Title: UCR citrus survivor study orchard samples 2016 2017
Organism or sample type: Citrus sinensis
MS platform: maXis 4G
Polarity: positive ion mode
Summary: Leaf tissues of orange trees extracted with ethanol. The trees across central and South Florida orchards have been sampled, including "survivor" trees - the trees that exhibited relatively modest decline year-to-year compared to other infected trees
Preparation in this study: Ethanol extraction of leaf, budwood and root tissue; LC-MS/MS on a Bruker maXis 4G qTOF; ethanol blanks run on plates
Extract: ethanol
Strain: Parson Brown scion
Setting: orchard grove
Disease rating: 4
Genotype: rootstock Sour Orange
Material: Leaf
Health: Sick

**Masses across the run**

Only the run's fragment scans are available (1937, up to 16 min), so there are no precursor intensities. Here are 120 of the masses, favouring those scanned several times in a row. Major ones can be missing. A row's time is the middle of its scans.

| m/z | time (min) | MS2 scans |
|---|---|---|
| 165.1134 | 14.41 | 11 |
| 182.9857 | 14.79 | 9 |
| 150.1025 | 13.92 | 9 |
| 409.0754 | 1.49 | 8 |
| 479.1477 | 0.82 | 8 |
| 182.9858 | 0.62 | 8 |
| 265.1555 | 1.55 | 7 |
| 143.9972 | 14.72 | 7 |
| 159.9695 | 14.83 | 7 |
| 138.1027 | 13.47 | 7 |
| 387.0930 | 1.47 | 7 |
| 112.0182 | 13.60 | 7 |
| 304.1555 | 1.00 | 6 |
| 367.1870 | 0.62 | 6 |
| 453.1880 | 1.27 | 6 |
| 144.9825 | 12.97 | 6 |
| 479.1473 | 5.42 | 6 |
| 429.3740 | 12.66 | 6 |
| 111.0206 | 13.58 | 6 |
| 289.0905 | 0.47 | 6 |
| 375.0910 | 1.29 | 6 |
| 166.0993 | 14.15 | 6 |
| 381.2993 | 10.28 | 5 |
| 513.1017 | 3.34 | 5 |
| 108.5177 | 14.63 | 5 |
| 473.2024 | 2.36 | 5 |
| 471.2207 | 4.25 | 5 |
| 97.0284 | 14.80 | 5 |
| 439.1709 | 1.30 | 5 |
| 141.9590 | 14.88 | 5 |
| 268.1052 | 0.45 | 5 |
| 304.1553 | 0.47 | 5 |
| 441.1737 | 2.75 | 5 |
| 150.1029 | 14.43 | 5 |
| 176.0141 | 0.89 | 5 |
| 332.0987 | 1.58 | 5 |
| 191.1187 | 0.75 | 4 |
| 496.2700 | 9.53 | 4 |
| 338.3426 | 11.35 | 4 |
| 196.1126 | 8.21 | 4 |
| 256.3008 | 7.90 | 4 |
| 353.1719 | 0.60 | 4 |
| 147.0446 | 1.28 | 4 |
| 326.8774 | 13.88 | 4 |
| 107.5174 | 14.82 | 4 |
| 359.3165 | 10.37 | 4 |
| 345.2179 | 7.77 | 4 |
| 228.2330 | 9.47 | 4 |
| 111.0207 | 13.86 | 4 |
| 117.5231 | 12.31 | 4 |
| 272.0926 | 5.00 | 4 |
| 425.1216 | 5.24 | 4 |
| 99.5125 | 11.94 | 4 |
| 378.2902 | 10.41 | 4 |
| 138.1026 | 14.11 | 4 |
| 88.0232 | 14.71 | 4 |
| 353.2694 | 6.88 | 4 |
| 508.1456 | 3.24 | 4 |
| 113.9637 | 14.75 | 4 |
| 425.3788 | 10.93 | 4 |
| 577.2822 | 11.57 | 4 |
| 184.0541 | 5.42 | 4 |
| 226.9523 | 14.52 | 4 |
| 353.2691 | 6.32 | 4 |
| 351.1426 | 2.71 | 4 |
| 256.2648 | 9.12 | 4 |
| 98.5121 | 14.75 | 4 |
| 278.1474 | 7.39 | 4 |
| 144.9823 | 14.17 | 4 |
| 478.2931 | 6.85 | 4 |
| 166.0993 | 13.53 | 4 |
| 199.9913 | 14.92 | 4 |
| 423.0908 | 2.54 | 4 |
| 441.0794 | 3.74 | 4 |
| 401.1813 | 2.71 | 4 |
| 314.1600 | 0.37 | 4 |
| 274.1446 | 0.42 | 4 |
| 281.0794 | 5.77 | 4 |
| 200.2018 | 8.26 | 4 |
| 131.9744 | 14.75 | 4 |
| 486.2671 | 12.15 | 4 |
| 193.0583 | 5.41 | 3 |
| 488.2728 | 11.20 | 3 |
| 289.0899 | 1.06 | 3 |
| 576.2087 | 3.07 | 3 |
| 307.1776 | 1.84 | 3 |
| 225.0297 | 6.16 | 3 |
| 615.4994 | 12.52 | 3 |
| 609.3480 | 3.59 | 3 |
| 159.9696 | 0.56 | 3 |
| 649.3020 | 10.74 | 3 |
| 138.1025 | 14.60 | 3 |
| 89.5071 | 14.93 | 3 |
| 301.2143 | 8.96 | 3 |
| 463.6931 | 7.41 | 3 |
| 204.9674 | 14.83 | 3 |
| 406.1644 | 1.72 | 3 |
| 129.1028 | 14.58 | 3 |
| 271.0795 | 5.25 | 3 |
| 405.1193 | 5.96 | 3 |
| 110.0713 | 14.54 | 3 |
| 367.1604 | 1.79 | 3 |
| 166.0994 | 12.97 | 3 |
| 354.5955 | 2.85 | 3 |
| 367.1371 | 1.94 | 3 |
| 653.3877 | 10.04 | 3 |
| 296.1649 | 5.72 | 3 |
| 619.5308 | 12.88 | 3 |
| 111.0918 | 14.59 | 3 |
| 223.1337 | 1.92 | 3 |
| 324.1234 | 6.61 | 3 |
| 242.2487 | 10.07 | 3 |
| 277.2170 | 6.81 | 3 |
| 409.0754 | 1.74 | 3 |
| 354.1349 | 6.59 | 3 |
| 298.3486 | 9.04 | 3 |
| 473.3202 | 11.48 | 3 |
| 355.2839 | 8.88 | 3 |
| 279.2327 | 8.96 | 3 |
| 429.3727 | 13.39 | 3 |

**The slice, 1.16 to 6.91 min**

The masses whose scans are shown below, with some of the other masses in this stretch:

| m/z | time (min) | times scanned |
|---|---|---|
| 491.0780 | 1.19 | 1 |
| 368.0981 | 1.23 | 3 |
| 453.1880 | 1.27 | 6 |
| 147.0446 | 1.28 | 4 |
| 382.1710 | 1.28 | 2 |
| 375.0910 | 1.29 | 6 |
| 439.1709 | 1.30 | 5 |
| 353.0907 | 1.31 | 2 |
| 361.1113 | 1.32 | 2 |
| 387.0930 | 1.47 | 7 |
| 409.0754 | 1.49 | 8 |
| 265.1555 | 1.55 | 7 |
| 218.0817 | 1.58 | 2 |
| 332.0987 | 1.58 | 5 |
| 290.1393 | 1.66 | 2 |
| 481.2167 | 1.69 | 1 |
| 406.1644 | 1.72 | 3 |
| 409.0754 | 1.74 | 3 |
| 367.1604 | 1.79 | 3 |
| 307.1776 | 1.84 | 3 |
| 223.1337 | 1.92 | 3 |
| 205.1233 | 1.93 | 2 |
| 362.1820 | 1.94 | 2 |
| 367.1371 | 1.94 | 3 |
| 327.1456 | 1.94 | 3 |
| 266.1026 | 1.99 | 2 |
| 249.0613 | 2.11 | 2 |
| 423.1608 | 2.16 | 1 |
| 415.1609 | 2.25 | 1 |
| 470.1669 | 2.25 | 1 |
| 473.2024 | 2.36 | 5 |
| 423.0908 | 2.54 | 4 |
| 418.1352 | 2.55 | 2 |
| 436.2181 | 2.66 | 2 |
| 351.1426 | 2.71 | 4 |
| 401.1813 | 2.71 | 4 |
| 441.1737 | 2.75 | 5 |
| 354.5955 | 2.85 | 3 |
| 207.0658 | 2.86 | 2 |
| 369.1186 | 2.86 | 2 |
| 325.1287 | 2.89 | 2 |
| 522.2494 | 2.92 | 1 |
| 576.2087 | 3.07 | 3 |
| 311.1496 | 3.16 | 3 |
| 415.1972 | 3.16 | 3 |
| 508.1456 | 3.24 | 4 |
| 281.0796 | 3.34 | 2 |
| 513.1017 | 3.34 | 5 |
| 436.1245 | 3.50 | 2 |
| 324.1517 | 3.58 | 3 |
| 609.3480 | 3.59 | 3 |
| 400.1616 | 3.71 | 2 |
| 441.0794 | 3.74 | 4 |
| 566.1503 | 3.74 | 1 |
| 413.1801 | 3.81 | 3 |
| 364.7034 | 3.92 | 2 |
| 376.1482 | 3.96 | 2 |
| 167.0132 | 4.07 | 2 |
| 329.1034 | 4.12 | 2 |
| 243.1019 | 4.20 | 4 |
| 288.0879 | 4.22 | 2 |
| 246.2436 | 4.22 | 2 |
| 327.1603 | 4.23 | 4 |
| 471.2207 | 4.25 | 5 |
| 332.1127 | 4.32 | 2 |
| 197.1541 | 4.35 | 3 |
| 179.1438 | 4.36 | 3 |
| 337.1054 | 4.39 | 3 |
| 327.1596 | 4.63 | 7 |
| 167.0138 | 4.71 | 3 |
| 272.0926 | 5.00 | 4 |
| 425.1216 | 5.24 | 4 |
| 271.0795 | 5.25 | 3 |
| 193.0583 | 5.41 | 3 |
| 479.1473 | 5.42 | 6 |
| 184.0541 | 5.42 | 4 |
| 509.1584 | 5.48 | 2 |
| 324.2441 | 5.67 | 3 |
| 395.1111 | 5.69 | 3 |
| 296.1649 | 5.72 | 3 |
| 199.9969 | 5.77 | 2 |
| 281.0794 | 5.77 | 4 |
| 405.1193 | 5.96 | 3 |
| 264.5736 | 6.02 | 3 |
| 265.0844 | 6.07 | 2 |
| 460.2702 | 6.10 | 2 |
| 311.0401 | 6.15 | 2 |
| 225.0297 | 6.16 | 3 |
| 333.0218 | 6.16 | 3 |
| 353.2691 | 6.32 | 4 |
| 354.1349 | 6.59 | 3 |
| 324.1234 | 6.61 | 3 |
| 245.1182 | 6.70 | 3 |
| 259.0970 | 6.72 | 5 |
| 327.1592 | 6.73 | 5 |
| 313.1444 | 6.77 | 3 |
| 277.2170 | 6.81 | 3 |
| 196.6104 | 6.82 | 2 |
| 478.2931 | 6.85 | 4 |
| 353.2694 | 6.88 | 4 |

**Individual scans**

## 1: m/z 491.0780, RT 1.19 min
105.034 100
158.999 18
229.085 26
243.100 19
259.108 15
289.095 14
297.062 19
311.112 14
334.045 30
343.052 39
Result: Tentative formulas, best first: C18H23N2O10S2+, score 0.08. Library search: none.

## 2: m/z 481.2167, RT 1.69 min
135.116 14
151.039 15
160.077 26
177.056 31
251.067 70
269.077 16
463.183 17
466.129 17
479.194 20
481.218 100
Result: By mass alone: 135.116 C10H15+. Formula: undetermined. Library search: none.

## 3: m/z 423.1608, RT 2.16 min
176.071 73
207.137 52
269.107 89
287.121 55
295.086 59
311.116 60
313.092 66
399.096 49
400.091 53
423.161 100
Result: Formula: undetermined. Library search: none.

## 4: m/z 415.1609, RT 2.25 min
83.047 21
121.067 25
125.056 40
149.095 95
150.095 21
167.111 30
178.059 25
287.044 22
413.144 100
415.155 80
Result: Formula: undetermined. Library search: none.

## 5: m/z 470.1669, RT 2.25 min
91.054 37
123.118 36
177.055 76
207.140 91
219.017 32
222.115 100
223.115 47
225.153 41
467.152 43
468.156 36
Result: By mass alone: 123.118 C9H15+, 91.054 C7H7+. Formula: undetermined. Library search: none.

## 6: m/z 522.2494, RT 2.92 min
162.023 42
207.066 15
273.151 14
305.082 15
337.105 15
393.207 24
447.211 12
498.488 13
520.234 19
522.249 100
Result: Mass differences fit C5H7NO3 to 393.207. Formula: undetermined. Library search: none.

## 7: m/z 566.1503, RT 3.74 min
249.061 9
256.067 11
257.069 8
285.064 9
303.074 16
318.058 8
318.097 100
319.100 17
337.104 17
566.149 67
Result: Ion formula probably C25H28NO14+.
Assigned peaks: 249.061 = C9H13O8+ | 256.067 = C7H14NO9+ | 318.097 = C16H16NO6+ | 337.104 = C20H17O5+ | 566.149 = C25H28NO14+ precursor

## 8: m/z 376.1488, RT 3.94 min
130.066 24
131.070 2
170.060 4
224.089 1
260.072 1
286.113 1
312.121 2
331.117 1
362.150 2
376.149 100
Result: Likely formula C18H21N3O6 ([M+H]+, ion C18H22N3O6+). This scan alone may not settle the call.
Assigned peaks: 130.066 = C9H8N+ | 170.060 = C11H8NO+ | 224.089 = C6H14N3O6+ | 376.149 = C18H22N3O6+ precursor
Structure candidates for C18H21N3O6 [M+H]+, most likely first: CC(NC(=O)CCC(NC(=O)Cc1c[nH]c2ccccc12)C(=O)O)C(=O)O (in silico), p=8% | CCOC(=O)C(NC(=O)C(Cc1c[nH]c2ccccc12)=NO)C(=O)OCC, p=3% | not listed, p=89%

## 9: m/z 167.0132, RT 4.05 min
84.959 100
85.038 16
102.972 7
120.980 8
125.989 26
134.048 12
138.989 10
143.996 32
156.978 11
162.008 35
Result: Reads as inorganic or metal-containing ion.

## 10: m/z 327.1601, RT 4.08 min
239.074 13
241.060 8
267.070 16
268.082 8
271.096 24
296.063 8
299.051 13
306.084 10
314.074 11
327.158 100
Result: Ion formula probably C20H23O4+. This scan alone may not settle the call.

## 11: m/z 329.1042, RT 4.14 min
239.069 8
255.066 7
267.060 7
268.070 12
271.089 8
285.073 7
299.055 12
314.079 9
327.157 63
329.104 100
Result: Composition C18H17O6+; not identified further. This scan alone may not settle the call.

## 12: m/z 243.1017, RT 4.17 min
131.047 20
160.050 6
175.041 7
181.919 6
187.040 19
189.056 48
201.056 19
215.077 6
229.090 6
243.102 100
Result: Composition C15H15O3+; not identified further.

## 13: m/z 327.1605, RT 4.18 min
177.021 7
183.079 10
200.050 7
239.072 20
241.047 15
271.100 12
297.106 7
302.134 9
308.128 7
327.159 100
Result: Composition C20H23O4+; not identified further. This scan alone may not settle the call.

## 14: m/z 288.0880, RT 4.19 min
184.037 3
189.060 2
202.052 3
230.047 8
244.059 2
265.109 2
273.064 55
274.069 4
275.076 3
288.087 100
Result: Likely formula C15H13NO5 ([M+H]+, ion C15H14NO5+). This scan alone may not settle the call.

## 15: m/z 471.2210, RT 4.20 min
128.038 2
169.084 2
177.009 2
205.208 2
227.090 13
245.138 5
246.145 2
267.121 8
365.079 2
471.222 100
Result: Likely formula C21H36O10 ([M+Na]+, ion C21H36NaO10+). This scan alone may not settle the call.
Assigned peaks: 169.084 = C7H14NaO3+ | 245.138 = C12H21O5+ | 471.222 = C21H36NaO10+ precursor

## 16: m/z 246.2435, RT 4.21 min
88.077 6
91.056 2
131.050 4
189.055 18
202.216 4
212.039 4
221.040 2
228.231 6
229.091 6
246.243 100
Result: Ion formula probably C14H32NO2+.

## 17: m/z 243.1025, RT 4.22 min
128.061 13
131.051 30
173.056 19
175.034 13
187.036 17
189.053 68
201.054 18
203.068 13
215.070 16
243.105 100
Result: Mass differences fit C2H4 to 215.070. Formula: undetermined. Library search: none.

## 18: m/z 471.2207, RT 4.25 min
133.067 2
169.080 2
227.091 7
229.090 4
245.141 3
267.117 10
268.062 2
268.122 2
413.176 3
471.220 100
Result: Ion formula probably C21H36NaO10+. This scan alone may not settle the call.

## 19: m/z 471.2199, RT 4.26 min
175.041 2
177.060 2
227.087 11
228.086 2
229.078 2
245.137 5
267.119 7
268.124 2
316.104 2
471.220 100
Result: Likely formula C21H36O10 ([M+Na]+, ion C21H36NaO10+). This scan alone may not settle the call.
Assigned peaks: 227.087 = C9H16NaO5+ | 267.119 = C12H20NaO5+ | 471.220 = C21H36NaO10+ precursor

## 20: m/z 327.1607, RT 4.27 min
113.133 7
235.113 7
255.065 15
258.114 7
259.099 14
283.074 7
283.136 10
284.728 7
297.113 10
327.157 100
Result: Ion formula probably C20H23O4+. This scan alone may not settle the call.

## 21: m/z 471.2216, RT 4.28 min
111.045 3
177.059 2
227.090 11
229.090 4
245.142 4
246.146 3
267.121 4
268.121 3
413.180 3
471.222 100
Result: Composition C21H36NaO10+; not identified further. This scan alone may not settle the call.

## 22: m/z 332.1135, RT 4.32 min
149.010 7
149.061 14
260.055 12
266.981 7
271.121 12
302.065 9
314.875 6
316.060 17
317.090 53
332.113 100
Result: Ion formula probably C17H18NO6+.
Assigned peaks: 260.055 = C13H10NO5+ (loss of C4H8O) | 302.065 = C15H12NO6+ (loss of C2H6) | 332.113 = C17H18NO6+ precursor

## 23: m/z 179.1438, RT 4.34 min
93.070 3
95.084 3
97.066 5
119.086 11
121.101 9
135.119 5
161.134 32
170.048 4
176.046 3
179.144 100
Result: Composition C12H19O+; not identified further. This scan alone may not settle the call.

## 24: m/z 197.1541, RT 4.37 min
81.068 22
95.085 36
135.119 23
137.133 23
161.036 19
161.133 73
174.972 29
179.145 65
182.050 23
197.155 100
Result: Composition C12H21O2+; not identified further. This scan alone may not settle the call.

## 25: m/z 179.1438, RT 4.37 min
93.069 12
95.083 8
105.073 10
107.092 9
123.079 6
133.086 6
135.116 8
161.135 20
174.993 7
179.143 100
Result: Ion formula probably C12H19O+.

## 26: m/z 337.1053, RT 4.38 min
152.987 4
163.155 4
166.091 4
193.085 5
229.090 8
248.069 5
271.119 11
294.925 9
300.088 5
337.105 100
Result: Ion formula probably C18H18NaO5+. Another ion of the same compound would help confirm this.

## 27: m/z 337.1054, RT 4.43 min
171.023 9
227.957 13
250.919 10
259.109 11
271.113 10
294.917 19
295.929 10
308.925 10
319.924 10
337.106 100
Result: Ion formula probably C18H18NaO5+. Another ion of the same compound would help confirm this.

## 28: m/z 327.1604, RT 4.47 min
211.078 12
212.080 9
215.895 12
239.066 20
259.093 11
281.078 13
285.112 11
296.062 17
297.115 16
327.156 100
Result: Ion formula probably C20H23O4+. This scan alone may not settle the call.

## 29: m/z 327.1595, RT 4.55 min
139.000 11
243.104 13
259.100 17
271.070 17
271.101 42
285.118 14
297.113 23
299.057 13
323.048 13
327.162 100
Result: Ion formula probably C20H23O4+. Much of the strong signal is not assigned to this ion.

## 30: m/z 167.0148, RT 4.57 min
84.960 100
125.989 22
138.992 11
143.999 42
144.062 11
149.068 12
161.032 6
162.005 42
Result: Reads as manganese adduct ion (MnC6H10NO+).

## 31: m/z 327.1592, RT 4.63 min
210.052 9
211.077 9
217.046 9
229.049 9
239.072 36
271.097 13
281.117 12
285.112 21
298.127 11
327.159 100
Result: Likely formula C20H22O4 ([M+H]+, ion C20H23O4+).

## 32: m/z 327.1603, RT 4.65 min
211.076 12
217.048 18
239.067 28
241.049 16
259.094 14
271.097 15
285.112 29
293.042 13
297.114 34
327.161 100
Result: Likely formula C20H22O4 ([M+H]+, ion C20H23O4+).

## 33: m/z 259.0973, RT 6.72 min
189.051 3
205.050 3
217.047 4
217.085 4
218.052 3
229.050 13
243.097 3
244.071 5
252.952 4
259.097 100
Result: Composition C15H15O4+; not identified further.

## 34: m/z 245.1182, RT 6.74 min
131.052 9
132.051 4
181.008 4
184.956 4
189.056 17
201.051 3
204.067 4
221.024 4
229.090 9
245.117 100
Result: Ion formula probably C15H17O3+.

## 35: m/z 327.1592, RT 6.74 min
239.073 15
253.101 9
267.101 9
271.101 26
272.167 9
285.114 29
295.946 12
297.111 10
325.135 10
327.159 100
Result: Likely formula C20H22O4 ([M+H]+, ion C20H23O4+).

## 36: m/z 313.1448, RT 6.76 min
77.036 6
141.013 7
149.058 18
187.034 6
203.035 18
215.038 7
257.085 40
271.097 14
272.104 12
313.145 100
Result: Composition C19H21O4+; not identified further. This scan alone may not settle the call.

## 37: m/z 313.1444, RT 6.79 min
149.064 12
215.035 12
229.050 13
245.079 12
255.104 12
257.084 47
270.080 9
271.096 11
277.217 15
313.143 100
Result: Composition C19H21O4+; not identified further. This scan alone may not settle the call.

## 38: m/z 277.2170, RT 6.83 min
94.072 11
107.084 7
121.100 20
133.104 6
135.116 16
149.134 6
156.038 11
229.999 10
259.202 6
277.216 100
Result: Composition C18H29O2+; not identified further.

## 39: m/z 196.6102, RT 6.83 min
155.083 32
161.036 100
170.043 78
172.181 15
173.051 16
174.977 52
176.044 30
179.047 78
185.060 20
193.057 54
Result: Formula: undetermined. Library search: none.

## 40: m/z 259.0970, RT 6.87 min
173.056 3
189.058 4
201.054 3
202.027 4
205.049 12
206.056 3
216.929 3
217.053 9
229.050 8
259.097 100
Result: Likely formula C15H14O4 ([M+H]+, ion C15H15O4+).

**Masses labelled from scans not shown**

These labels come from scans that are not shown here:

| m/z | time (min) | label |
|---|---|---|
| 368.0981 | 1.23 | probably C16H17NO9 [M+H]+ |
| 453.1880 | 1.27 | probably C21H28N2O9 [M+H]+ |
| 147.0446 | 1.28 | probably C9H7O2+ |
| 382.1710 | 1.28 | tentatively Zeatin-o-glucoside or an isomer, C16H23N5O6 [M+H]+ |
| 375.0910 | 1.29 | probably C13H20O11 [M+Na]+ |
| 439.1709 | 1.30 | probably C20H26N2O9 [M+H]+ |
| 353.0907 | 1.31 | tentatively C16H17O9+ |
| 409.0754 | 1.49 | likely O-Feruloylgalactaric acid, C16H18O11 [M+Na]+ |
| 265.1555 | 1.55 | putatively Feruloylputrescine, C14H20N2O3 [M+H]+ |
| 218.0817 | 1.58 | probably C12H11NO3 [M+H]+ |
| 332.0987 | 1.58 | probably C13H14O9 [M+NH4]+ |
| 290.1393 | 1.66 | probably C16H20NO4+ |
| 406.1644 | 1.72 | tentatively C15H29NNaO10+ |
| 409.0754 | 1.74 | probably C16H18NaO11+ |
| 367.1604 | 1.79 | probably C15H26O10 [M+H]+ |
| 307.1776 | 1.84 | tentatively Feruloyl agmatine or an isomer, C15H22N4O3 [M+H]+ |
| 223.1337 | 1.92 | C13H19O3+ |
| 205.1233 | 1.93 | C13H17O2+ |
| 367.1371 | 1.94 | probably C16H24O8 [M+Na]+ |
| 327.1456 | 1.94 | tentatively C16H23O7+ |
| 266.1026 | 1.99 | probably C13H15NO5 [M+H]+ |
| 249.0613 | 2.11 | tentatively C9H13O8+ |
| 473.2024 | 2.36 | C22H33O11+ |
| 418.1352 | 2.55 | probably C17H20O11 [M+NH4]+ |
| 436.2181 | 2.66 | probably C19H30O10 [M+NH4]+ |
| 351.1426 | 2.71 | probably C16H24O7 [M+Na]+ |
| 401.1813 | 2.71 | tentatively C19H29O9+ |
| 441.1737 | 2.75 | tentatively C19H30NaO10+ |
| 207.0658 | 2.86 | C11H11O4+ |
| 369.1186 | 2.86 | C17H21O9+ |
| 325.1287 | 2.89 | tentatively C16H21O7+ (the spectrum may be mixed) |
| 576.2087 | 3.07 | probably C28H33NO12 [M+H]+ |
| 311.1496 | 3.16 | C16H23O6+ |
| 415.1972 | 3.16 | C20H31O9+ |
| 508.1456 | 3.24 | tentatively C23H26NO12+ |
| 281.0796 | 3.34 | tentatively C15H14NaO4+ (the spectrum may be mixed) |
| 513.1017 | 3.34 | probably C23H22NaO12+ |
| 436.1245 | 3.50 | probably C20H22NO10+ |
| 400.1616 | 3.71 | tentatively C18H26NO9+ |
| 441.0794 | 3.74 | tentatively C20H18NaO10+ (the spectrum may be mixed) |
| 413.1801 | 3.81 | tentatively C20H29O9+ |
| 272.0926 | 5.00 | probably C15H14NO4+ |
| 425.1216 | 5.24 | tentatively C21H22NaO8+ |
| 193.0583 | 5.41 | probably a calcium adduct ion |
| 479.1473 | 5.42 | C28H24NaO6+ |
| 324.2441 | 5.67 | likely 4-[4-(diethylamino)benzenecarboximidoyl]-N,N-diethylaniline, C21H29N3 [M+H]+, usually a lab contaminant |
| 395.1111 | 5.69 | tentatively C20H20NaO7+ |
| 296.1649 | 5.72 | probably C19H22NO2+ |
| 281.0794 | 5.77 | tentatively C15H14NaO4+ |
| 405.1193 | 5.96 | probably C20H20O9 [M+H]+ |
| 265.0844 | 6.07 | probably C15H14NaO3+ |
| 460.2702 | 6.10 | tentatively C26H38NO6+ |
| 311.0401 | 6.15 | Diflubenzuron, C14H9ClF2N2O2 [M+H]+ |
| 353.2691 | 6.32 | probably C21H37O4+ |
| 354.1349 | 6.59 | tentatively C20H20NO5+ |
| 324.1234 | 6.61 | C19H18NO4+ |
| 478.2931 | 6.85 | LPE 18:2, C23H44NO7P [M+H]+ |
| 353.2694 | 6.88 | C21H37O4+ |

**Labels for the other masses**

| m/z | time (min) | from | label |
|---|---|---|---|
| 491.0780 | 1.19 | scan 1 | unassigned |
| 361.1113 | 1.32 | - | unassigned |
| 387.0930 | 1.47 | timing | probably [M+H]+ of the molecule that gives 409.0754 (likely O-Feruloylgalactaric acid) |
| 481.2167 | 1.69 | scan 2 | unassigned |
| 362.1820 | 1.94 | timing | probably [M+NH4]+ of the molecule that gives 367.1371 (C16H24O8) |
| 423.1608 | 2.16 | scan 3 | unassigned |
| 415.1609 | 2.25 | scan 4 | unassigned |
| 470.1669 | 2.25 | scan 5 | unassigned |
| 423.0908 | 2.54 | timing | probably [M+Na]+ of the molecule that gives 418.1352 (C17H20O11) |
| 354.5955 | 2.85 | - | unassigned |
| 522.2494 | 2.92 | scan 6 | unassigned |
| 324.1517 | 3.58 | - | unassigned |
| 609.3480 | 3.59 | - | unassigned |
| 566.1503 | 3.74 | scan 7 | tentatively C25H28NO14+ |
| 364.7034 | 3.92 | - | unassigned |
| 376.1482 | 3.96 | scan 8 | probably C18H21N3O6 [M+H]+ |
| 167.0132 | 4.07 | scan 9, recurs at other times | probably an inorganic or metal-containing ion (perhaps background, or a peak's tail) |
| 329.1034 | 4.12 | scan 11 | probably C18H17O6+ |
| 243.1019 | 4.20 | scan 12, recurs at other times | probably C15H15O3+ (perhaps background, or a peak's tail) |
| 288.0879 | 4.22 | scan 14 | probably C15H13NO5 [M+H]+ |
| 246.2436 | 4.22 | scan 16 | tentatively C14H32NO2+ |
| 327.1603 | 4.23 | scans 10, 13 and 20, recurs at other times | tentatively C20H23O4+ (perhaps background, or a peak's tail) |
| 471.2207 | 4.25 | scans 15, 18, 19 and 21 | probably C21H36O10 [M+Na]+ |
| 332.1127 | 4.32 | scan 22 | tentatively C17H18NO6+ |
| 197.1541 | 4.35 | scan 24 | probably C12H21O2+ |
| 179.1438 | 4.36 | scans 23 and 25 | probably C12H19O+ |
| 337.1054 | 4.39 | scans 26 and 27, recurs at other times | tentatively C18H18NaO5+ (perhaps background, or a peak's tail) |
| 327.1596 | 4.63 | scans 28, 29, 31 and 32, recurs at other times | probably C20H22O4 [M+H]+ (perhaps background, or a peak's tail) |
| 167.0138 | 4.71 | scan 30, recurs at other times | probably a manganese adduct ion (perhaps background, or a peak's tail) |
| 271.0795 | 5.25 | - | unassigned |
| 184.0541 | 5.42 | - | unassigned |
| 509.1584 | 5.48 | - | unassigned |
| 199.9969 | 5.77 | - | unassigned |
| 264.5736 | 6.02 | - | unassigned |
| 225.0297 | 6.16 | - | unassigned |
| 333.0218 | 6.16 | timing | probably [M+Na]+ of the molecule that gives 311.0401 (Diflubenzuron) |
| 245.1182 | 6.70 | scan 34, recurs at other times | tentatively C15H17O3+ (perhaps background, or a peak's tail) |
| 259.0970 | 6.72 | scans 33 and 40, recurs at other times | probably C15H14O4 [M+H]+ (perhaps background, or a peak's tail) |
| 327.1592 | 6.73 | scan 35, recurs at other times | probably C20H22O4 [M+H]+ (perhaps background, or a peak's tail) |
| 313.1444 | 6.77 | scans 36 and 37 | probably C19H21O4+ |
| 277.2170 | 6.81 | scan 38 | probably C18H29O2+ |
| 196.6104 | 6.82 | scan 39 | unassigned |

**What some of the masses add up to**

- At 1.49 min, 2 masses probably come from one molecule, likely O-Feruloylgalactaric acid (C16H18O11): 409.0754 [M+Na]+ and 387.0930 [M+H]+.
- At 1.94 min, 2 masses probably come from one molecule, C16H24O8: 367.1371 [M+Na]+ and 362.1820 [M+NH4]+.
- At 2.55 min, 2 masses probably come from one molecule, C17H20O11: 418.1352 [M+NH4]+ and 423.0908 [M+Na]+.
- At 6.15 min, 2 masses probably come from one molecule, Diflubenzuron (C14H9ClF2N2O2): 311.0401 [M+H]+ and 333.0218 [M+Na]+.